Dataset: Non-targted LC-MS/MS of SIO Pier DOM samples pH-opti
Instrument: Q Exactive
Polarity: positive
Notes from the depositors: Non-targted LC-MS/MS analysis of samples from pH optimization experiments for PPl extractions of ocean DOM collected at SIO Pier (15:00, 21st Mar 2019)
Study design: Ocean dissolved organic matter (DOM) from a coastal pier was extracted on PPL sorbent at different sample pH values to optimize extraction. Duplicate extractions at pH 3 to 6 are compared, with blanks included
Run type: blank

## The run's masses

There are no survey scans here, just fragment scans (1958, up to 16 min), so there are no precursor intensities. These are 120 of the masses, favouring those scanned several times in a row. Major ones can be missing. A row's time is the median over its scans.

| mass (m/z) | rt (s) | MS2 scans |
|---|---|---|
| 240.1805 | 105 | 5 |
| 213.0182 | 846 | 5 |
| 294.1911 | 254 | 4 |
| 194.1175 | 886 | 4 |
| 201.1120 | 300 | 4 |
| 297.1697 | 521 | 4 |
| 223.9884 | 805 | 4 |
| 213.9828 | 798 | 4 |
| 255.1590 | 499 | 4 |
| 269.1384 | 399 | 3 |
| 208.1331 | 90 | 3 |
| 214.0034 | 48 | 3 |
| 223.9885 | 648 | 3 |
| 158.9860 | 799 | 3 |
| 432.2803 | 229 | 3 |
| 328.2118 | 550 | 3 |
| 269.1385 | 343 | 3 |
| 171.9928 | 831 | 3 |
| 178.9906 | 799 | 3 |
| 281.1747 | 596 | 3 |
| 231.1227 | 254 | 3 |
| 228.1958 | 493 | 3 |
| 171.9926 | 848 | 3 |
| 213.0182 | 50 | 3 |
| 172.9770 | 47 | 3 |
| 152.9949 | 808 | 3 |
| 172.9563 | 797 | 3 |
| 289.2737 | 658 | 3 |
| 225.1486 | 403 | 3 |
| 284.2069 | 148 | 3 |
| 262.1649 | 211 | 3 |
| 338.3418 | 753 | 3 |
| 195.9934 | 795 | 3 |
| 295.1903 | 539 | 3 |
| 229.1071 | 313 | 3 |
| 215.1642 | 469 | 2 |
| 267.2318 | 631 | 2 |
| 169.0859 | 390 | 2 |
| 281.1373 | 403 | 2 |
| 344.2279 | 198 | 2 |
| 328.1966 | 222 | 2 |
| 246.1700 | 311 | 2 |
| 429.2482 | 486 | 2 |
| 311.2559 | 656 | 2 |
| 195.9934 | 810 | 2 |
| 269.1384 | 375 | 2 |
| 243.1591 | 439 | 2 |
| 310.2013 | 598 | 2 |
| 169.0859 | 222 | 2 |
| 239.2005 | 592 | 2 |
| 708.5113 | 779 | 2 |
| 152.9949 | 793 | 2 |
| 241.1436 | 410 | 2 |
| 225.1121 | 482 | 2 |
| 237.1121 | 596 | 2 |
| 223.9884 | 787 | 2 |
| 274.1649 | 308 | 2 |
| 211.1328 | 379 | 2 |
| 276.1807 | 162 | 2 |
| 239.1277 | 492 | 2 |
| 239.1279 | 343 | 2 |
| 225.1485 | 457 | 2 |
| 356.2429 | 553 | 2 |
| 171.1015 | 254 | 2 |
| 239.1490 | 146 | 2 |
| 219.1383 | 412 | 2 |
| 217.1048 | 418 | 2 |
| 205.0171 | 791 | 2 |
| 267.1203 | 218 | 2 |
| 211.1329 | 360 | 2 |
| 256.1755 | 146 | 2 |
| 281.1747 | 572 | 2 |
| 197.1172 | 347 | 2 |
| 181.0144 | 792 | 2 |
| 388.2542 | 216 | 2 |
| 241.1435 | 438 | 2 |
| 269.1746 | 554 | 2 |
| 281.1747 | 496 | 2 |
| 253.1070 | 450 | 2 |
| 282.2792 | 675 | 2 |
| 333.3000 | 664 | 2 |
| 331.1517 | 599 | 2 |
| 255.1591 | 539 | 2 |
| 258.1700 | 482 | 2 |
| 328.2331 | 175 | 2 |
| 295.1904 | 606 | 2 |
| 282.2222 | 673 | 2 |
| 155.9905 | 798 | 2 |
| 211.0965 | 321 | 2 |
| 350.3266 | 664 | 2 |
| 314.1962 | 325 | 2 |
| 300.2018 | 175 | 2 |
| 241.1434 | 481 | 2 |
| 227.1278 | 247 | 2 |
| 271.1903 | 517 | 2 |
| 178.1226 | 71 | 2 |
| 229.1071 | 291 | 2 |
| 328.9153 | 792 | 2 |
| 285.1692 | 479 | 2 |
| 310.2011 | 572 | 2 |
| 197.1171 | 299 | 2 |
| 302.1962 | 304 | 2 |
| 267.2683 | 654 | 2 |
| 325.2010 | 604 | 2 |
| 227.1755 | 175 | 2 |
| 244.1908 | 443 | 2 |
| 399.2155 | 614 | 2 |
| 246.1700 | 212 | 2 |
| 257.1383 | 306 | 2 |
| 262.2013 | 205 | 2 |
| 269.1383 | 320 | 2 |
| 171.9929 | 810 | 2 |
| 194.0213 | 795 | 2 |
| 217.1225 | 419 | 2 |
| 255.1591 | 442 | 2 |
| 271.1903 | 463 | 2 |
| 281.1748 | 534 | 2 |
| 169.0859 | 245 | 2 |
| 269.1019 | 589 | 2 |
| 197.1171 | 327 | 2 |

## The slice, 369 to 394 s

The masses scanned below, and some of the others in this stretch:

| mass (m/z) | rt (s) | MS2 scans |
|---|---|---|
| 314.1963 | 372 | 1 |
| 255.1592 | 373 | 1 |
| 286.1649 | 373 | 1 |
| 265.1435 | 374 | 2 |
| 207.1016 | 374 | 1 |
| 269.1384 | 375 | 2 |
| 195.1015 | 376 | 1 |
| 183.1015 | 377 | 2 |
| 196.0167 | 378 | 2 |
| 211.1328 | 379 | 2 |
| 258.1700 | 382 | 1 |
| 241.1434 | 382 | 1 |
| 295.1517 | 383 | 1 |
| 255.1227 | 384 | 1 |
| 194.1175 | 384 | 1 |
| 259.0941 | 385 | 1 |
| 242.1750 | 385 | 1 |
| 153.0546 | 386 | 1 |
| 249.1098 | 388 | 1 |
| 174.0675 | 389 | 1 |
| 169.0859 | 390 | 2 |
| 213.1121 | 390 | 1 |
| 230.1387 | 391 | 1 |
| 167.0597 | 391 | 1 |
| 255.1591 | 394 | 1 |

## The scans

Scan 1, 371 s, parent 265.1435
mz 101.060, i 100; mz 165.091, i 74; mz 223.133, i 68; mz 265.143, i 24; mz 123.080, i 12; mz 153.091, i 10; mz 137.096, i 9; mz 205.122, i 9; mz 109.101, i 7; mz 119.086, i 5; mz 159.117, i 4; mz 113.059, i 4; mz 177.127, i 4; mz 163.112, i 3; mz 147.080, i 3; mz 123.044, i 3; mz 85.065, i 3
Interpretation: Composition C15H21O4+; not identified further. (p = 1.00).
Peak assignments:
101.060: C5H9O2+
109.101: C8H13+
113.059: C6H9O2+
119.086: C9H11+
123.080: C8H11O+
137.096: C9H13O+
153.091: C9H13O2+
159.117: C12H15+
165.091: C10H13O2+
205.122: C13H17O2+ (C2H4O2 lost)
223.133: C13H19O3+ (C2H2O lost)
265.143: precursor

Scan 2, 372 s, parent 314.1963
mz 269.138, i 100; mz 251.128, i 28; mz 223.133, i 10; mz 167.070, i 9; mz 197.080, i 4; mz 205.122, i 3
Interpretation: Ion C16H28NO5+, likely [M+NH4]+ of C16H24O5; structure open. (p = 0.87).
Peak assignments:
167.070: C9H11O3+
197.080: C10H13O4+
223.133: C13H19O3+ (C3H9NO2 lost)
251.128: C14H19O4+
269.138: C14H21O5+ (C2H7N lost)

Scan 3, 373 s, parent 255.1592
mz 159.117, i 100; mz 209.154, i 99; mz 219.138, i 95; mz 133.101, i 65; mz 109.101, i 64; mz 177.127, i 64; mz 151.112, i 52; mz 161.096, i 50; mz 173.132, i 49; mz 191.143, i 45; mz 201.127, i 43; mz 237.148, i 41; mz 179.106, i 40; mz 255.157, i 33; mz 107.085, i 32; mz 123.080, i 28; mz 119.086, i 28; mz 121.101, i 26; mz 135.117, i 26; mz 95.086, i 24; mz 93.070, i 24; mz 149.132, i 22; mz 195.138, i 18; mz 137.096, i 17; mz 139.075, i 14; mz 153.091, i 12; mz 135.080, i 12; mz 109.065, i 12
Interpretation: Ion C14H23O4+, likely [M+H]+ of C14H22O4; structure open. (p = 0.86).
Candidates for C14H22O4 [M+H]+, with the chance of each:
CC1CCC2C(C)OC3OC4(C)CCC1C32OO4 (0.11)
something else (0.89)
Peak assignments:
93.070: C7H9+
95.086: C7H11+
107.085: C8H11+
109.065: C7H9O+
109.101: C8H13+
119.086: C9H11+
121.101: C9H13+
123.080: C8H11O+
133.101: C10H13+
135.080: C9H11O+
135.117: C10H15+
137.096: C9H13O+
139.075: C8H11O2+
149.132: C11H17+
151.112: C10H15O+
153.091: C9H13O2+
159.117: C12H15+
161.096: C11H13O+
173.132: C13H17+
177.127: C12H17O+ (C2H6O3 lost)
179.106: C11H15O2+ (C3H8O2 lost)
191.143: C13H19O+ (CH2O2 + H2O lost)
195.138: C12H19O2+ (C2H4O2 lost)
201.127: C14H17O+ (3 H2O lost)
209.154: C13H21O2+ (CH2O2 lost)
219.138: C14H19O2+ (2 H2O lost)
237.148: C14H21O3+ (H2O lost)
255.157: precursor

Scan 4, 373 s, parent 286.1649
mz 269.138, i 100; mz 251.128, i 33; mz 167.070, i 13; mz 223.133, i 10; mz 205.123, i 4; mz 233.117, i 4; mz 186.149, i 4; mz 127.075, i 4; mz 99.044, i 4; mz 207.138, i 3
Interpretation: Composition C14H24NO5+; not identified further. (p = 1.00).
Peak assignments:
167.070: C9H11O3+
205.123: C13H17O2+
223.133: C13H19O3+ (CH5NO2 lost)
233.117: C14H17O3+ (2 H2O + NH3 lost)
251.128: C14H19O4+ (H2O + NH3 lost)
269.138: C14H21O5+ (NH3 lost)

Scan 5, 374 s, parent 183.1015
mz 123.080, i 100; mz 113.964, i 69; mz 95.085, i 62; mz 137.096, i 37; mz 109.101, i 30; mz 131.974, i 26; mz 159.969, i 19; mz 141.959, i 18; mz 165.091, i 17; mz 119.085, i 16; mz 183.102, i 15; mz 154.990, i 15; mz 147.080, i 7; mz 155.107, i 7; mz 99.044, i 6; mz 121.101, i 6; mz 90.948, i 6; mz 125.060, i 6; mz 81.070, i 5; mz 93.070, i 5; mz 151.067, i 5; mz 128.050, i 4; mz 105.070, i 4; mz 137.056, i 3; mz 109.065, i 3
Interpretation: Ion C10H15O3+, likely [M+H]+ of C10H14O3; structure open. (p = 0.78).
Peak assignments:
81.070: C6H9+
93.070: C7H9+ (C3H6O3 lost)
95.085: C7H11+ (C3H4O3 lost)
99.044: C5H7O2+ (C5H8O lost)
109.101: C8H13+ (C2H2O3 lost)
119.085: C9H11+ (CH2O2 + H2O lost)
121.101: C9H13+ (CH2O3 lost)
123.080: C8H11O+ (C2H4O2 lost)
125.060: C7H9O2+ (C3H6O lost)
137.096: C9H13O+ (CH2O2 lost)
147.080: C10H11O+ (2 H2O lost)
155.107: C9H15O2+ (CO lost)
165.091: C10H13O2+ (H2O lost)
183.102: precursor

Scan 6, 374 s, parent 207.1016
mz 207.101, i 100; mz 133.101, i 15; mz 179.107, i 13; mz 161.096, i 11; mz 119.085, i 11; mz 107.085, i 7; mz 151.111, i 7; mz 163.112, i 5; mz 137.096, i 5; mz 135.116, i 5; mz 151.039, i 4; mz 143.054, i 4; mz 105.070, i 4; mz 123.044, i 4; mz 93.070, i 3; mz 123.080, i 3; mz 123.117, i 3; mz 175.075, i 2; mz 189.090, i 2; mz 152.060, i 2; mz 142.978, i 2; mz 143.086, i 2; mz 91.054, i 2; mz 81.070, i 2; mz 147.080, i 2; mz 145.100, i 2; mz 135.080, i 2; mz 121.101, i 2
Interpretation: Composition C12H15O3+; not identified further. (p = 0.99).
Peak assignments:
81.070: C6H9+
91.054: C7H7+
93.070: C7H9+
105.070: C8H9+
107.085: C8H11+
119.085: C9H11+ (C3H4O3 lost)
121.101: C9H13+ (C3H2O3 lost)
123.044: C7H7O2+ (C5H8O lost)
123.080: C8H11O+ (C4H4O2 lost)
123.117: C9H15+ (C3O3 lost)
133.101: C10H13+ (C2H2O3 lost)
135.080: C9H11O+ (C3H4O2 lost)
135.116: C10H15+ (C2O3 lost)
137.096: C9H13O+ (C3H2O2 lost)
143.086: C11H11+ (CH2O2 + H2O lost)
145.100: C11H13+ (CH2O3 lost)
147.080: C10H11O+ (C2H4O2 lost)
151.039: C8H7O3+ (C4H8 lost)
151.111: C10H15O+ (C2O2 lost)
161.096: C11H13O+ (CH2O2 lost)
163.112: C11H15O+ (CO2 lost)
175.075: C11H11O2+ (CH4O lost)
179.107: C11H15O2+ (CO lost)
207.101: precursor

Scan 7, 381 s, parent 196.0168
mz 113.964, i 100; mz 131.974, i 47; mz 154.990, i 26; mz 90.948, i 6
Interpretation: Reads as inorganic or metal-containing ion. (p = 0.80)

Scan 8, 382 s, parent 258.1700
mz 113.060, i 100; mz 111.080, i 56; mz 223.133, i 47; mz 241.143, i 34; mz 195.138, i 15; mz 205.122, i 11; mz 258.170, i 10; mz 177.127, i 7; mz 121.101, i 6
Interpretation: Composition C13H24NO4+; not identified further. (p = 1.00). Likely class: Lactones.
Peak assignments:
111.080: C7H11O+
113.060: C6H9O2+
121.101: C9H13+
177.127: C12H17O+
195.138: C12H19O2+ (CH5NO2 lost)
205.122: C13H17O2+ (2 H2O + NH3 lost)
223.133: C13H19O3+ (H2O + NH3 lost)
241.143: C13H21O4+ (NH3 lost)
258.170: precursor

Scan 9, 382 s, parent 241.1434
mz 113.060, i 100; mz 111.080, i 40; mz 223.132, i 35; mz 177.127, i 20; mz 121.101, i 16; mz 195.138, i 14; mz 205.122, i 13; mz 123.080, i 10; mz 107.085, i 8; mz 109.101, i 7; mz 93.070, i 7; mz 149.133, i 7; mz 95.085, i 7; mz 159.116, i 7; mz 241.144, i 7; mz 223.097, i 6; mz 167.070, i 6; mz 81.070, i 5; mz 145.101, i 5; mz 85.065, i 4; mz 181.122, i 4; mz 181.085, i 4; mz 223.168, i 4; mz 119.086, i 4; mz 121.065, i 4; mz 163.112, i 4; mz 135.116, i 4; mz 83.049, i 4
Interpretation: Composition C13H21O4+; not identified further. (p = 0.98).
Peak assignments:
81.070: C6H9+
85.065: C5H9O+
93.070: C7H9+
95.085: C7H11+
107.085: C8H11+
109.101: C8H13+
111.080: C7H11O+
113.060: C6H9O2+
119.086: C9H11+
121.065: C8H9O+
121.101: C9H13+
123.080: C8H11O+
145.101: C11H13+
149.133: C11H17+ (C2H4O4 lost)
159.116: C12H15+
163.112: C11H15O+ (C2H6O3 lost)
167.070: C9H11O3+ (C4H10O lost)
177.127: C12H17O+ (CH2O2 + H2O lost)
181.085: C10H13O3+ (C3H8O lost)
181.122: C11H17O2+ (C2H4O2 lost)
195.138: C12H19O2+ (CH2O2 lost)
205.122: C13H17O2+ (2 H2O lost)
223.132: C13H19O3+ (H2O lost)
241.144: precursor

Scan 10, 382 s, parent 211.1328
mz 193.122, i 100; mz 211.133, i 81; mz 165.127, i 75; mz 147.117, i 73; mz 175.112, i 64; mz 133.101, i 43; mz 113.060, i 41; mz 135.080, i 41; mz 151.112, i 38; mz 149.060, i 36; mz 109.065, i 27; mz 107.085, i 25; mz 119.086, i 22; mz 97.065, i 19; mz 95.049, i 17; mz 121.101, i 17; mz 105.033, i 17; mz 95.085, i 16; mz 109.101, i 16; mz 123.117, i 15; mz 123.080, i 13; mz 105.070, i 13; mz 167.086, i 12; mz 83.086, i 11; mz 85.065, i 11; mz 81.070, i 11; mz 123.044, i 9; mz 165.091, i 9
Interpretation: Ion C12H19O3+, likely [M+H]+ of C12H18O3; structure open. (p = 0.82).
Peak assignments:
81.070: C6H9+
83.086: C6H11+
85.065: C5H9O+
95.049: C6H7O+
95.085: C7H11+
97.065: C6H9O+
105.033: C7H5O+
105.070: C8H9+
107.085: C8H11+
109.065: C7H9O+
109.101: C8H13+
113.060: C6H9O2+ (C6H10O lost)
119.086: C9H11+ (C3H8O3 lost)
121.101: C9H13+ (C3H6O3 lost)
123.044: C7H7O2+ (C5H12O lost)
123.080: C8H11O+ (C4H8O2 lost)
123.117: C9H15+ (C3H4O3 lost)
133.101: C10H13+ (C2H6O3 lost)
135.080: C9H11O+ (C3H8O2 lost)
147.117: C11H15+ (CH2O2 + H2O lost)
149.060: C9H9O2+
151.112: C10H15O+ (C2H4O2 lost)
165.091: C10H13O2+ (C2H6O lost)
165.127: C11H17O+ (CH2O2 lost)
175.112: C12H15O+ (2 H2O lost)
193.122: C12H17O2+ (H2O lost)
211.133: precursor

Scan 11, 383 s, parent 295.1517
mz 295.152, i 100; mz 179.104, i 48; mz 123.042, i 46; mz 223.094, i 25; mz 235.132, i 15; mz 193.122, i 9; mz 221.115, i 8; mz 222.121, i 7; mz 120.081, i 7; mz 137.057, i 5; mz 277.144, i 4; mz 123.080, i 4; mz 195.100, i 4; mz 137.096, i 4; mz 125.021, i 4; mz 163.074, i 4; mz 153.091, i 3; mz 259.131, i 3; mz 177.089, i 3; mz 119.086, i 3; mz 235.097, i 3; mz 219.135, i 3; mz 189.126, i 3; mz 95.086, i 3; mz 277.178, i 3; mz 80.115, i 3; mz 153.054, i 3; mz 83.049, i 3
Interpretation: Precursor loses C2H4O2 to 235.132. Low-mass fragments fit 153.054 C8H9O3+, 137.096 C9H13O+, 123.080 C8H11O+, 120.081 C8H10N+, 119.086 C9H11+, 95.086 C7H11+, 83.049 C5H7O+.

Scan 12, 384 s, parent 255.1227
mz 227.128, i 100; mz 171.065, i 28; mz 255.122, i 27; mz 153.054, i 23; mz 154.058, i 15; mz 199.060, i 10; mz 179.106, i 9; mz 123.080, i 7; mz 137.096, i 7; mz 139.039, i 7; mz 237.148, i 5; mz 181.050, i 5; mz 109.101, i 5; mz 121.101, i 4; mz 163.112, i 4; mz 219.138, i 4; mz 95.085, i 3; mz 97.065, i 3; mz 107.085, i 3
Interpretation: Composition C13H19O5+; not identified further. (p = 0.96).
Peak assignments:
109.101: C8H13+
121.101: C9H13+
123.080: C8H11O+
137.096: C9H13O+
139.039: C7H7O3+
153.054: C8H9O3+
163.112: C11H15O+ (C2H4O4 lost)
171.065: C8H11O4+ (C5H8O lost)
179.106: C11H15O2+ (C2H4O3 lost)
181.050: C9H9O4+ (C4H10O lost)
199.060: C9H11O5+ (C4H8 lost)
227.128: C12H19O4+ (CO lost)
255.122: precursor

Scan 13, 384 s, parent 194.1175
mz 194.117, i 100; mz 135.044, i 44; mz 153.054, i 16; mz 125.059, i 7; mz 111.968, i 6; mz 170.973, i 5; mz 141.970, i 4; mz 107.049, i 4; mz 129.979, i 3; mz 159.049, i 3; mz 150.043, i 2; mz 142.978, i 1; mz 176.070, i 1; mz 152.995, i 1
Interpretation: Composition C11H16NO2+; not identified further. (p = 0.99).
Peak assignments:
107.049: C7H7O+ (C4H9NO lost)
125.059: C7H9O2+ (C4H7N lost)
135.044: C8H7O2+ (C3H9N lost)
194.117: precursor

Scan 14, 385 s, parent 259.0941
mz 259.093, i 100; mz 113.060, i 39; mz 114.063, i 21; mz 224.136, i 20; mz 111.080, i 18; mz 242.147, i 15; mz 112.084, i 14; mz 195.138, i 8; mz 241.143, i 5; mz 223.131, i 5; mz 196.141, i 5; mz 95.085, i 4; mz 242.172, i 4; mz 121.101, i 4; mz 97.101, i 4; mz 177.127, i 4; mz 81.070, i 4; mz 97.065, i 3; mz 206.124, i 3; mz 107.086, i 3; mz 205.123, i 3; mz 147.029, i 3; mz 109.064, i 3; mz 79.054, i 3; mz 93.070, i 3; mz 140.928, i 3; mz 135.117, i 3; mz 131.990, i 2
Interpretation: Composition C13H16NaO4+; not identified further. This ion alone may not settle the call.

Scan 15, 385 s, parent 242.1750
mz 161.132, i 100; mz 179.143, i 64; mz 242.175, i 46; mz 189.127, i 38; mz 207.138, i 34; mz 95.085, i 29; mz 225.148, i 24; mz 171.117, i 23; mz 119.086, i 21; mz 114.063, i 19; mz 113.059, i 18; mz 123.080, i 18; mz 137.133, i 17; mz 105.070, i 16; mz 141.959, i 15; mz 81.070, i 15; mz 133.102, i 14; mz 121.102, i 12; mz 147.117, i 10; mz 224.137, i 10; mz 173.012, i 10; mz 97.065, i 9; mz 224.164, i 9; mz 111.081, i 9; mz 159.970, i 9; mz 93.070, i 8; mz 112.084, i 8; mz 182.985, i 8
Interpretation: Composition C13H24NO3+; not identified further. (p = 0.99).
Peak assignments:
81.070: C6H9+
93.070: C7H9+
95.085: C7H11+
97.065: C6H9O+
105.070: C8H9+
111.081: C7H11O+
113.059: C6H9O2+
119.086: C9H11+
121.102: C9H13+
123.080: C8H11O+
133.102: C10H13+
137.133: C10H17+
147.117: C11H15+
161.132: C12H17+
171.117: C13H15+
179.143: C12H19O+ (CH5NO2 lost)
189.127: C13H17O+ (2 H2O + NH3 lost)
207.138: C13H19O2+ (H2O + NH3 lost)
224.164: C13H22NO2+ (H2O lost)
225.148: C13H21O3+ (NH3 lost)
242.175: precursor

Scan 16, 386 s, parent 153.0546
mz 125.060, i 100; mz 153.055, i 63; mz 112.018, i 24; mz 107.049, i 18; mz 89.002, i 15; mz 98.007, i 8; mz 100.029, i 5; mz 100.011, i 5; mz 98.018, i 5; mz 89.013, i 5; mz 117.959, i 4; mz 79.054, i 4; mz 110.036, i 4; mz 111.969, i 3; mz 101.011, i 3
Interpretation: Ion C8H9O3+, likely [M+H]+ of C8H8O3; structure open. (p = 0.91).
Candidates for C8H8O3 [M+H]+, with the chance of each:
2-Hydroxy-5-methoxybenzaldehyde, COc1ccc(O)c(C=O)c1 (0.14)
something else (0.86)
Peak assignments:
79.054: C6H7+ (C2H2O3 lost)
107.049: C7H7O+ (CH2O2 lost)
125.060: C7H9O2+ (CO lost)
153.055: precursor

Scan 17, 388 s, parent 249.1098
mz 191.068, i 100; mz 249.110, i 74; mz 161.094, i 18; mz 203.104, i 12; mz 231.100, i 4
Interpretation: Ion C12H18NaO4+, likely [M+Na]+ of C12H18O4; structure open. (p = 0.82).
Peak assignments:
161.094: C9H14NaO+ (C3H4O3 lost)
191.068: C9H12NaO3+ (C3H6O lost)
203.104: C11H16NaO2+ (CH2O2 lost)
231.100: C12H16NaO3+ (H2O lost)
249.110: precursor

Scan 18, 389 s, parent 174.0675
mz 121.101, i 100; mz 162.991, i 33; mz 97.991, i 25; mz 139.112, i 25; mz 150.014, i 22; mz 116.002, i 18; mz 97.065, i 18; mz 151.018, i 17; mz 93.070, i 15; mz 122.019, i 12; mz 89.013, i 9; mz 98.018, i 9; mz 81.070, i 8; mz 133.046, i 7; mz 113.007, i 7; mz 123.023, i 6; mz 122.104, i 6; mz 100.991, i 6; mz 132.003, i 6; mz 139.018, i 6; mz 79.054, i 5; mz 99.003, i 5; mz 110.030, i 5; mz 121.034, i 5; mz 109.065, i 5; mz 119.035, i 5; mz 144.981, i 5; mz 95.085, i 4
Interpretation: Low-mass fragments fit 97.065 C6H9O+, 93.070 C7H9+, 81.070 C6H9+, 79.054 C6H7+.

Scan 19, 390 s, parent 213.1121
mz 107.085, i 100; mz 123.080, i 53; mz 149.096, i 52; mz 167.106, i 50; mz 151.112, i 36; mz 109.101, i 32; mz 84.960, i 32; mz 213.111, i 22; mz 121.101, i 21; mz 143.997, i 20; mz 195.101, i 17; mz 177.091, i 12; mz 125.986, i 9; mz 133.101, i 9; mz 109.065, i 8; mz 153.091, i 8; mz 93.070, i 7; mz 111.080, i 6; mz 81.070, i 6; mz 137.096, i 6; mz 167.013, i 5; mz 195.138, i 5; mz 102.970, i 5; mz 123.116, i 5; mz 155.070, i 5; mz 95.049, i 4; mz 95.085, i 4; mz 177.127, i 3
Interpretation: Composition C11H17O4+; not identified further. (p = 1.00).
Peak assignments:
81.070: C6H9+
93.070: C7H9+
95.049: C6H7O+
107.085: C8H11+
109.065: C7H9O+
109.101: C8H13+
111.080: C7H11O+
121.101: C9H13+ (C2H4O4 lost)
123.080: C8H11O+ (C3H6O3 lost)
123.116: C9H15+ (C2H2O4 lost)
133.101: C10H13+ (CH4O4 lost)
137.096: C9H13O+ (C2H4O3 lost)
149.096: C10H13O+ (CH2O2 + H2O lost)
151.112: C10H15O+ (CH2O3 lost)
153.091: C9H13O2+ (C2H4O2 lost)
155.070: C8H11O3+ (C3H6O lost)
167.106: C10H15O2+ (CH2O2 lost)
177.091: C11H13O2+ (2 H2O lost)
195.101: C11H15O3+ (H2O lost)
213.111: precursor

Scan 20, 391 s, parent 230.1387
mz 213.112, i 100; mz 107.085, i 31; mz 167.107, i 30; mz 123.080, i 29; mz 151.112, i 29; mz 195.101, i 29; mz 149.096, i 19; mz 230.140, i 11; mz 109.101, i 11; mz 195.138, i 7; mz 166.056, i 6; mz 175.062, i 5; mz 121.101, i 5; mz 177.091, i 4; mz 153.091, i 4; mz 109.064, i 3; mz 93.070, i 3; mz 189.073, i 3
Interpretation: Composition C11H20NO4+; not identified further. (p = 1.00).
Peak assignments:
107.085: C8H11+
109.101: C8H13+
121.101: C9H13+
123.080: C8H11O+
149.096: C10H13O+
151.112: C10H15O+ (CH5NO3 lost)
167.107: C10H15O2+ (CH5NO2 lost)
177.091: C11H13O2+ (2 H2O + NH3 lost)
195.101: C11H15O3+ (H2O + NH3 lost)
213.112: C11H17O4+ (NH3 lost)
230.140: precursor

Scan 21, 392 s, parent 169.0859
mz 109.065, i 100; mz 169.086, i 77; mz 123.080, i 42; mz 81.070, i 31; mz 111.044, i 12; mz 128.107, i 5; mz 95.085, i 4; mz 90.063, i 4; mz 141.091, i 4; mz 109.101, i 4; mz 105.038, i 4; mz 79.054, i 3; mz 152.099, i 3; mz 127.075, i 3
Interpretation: Ion C9H13O3+, likely [M+H]+ of C9H12O3; structure open. (p = 0.94).
Candidates for C9H12O3 [M+H]+, with the chance of each:
3-methyl-2-(3-oxobutyl)-2H-furan-5-one, CC(=O)CCC1OC(=O)C=C1C (0.22)
3,5-dimethyl-5-(2-oxopropyl)furan-2-one, CC(=O)CC1(C)C=C(C)C(=O)O1 (0.10)
CC(=O)CCC1=C(C)COC1=O (in silico) (0.05)
something else (0.63)
Peak assignments:
81.070: C6H9+ (C3H4O3 lost)
95.085: C7H11+ (C2H2O3 lost)
109.065: C7H9O+ (C2H4O2 lost)
111.044: C6H7O2+ (C3H6O lost)
123.080: C8H11O+ (CH2O2 lost)
169.086: precursor

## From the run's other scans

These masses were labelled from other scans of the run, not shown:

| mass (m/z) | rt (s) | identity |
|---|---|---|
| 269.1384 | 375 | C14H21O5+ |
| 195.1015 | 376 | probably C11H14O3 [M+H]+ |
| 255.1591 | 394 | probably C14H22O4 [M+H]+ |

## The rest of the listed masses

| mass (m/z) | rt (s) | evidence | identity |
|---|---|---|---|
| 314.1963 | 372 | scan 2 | probably C16H24O5 [M+NH4]+ |
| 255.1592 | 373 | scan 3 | probably C14H22O4 [M+H]+ |
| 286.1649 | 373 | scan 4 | C14H24NO5+ |
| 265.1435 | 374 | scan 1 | C15H21O4+ |
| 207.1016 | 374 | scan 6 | C12H15O3+ |
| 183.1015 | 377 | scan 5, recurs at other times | probably C10H14O3 [M+H]+ (perhaps background, or a peak's tail) |
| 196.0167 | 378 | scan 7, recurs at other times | probably an inorganic or metal-containing ion (perhaps background, or a peak's tail) |
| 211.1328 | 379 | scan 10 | probably C12H18O3 [M+H]+ |
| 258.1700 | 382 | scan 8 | C13H24NO4+ |
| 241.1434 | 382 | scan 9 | C13H21O4+ |
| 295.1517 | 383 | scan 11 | no label |
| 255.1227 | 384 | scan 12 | C13H19O5+ |
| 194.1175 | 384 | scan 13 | C11H16NO2+ |
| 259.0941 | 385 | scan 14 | probably C13H16NaO4+ |
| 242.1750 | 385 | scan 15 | C13H24NO3+ |
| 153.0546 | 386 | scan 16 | probably C8H8O3 [M+H]+ |
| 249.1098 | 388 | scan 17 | probably C12H18O4 [M+Na]+ |
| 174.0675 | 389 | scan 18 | no label |
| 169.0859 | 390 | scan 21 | probably C9H12O3 [M+H]+ |
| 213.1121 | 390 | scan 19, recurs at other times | C11H17O4+ (perhaps background, or a peak's tail) |
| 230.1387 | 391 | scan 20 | C11H20NO4+ |
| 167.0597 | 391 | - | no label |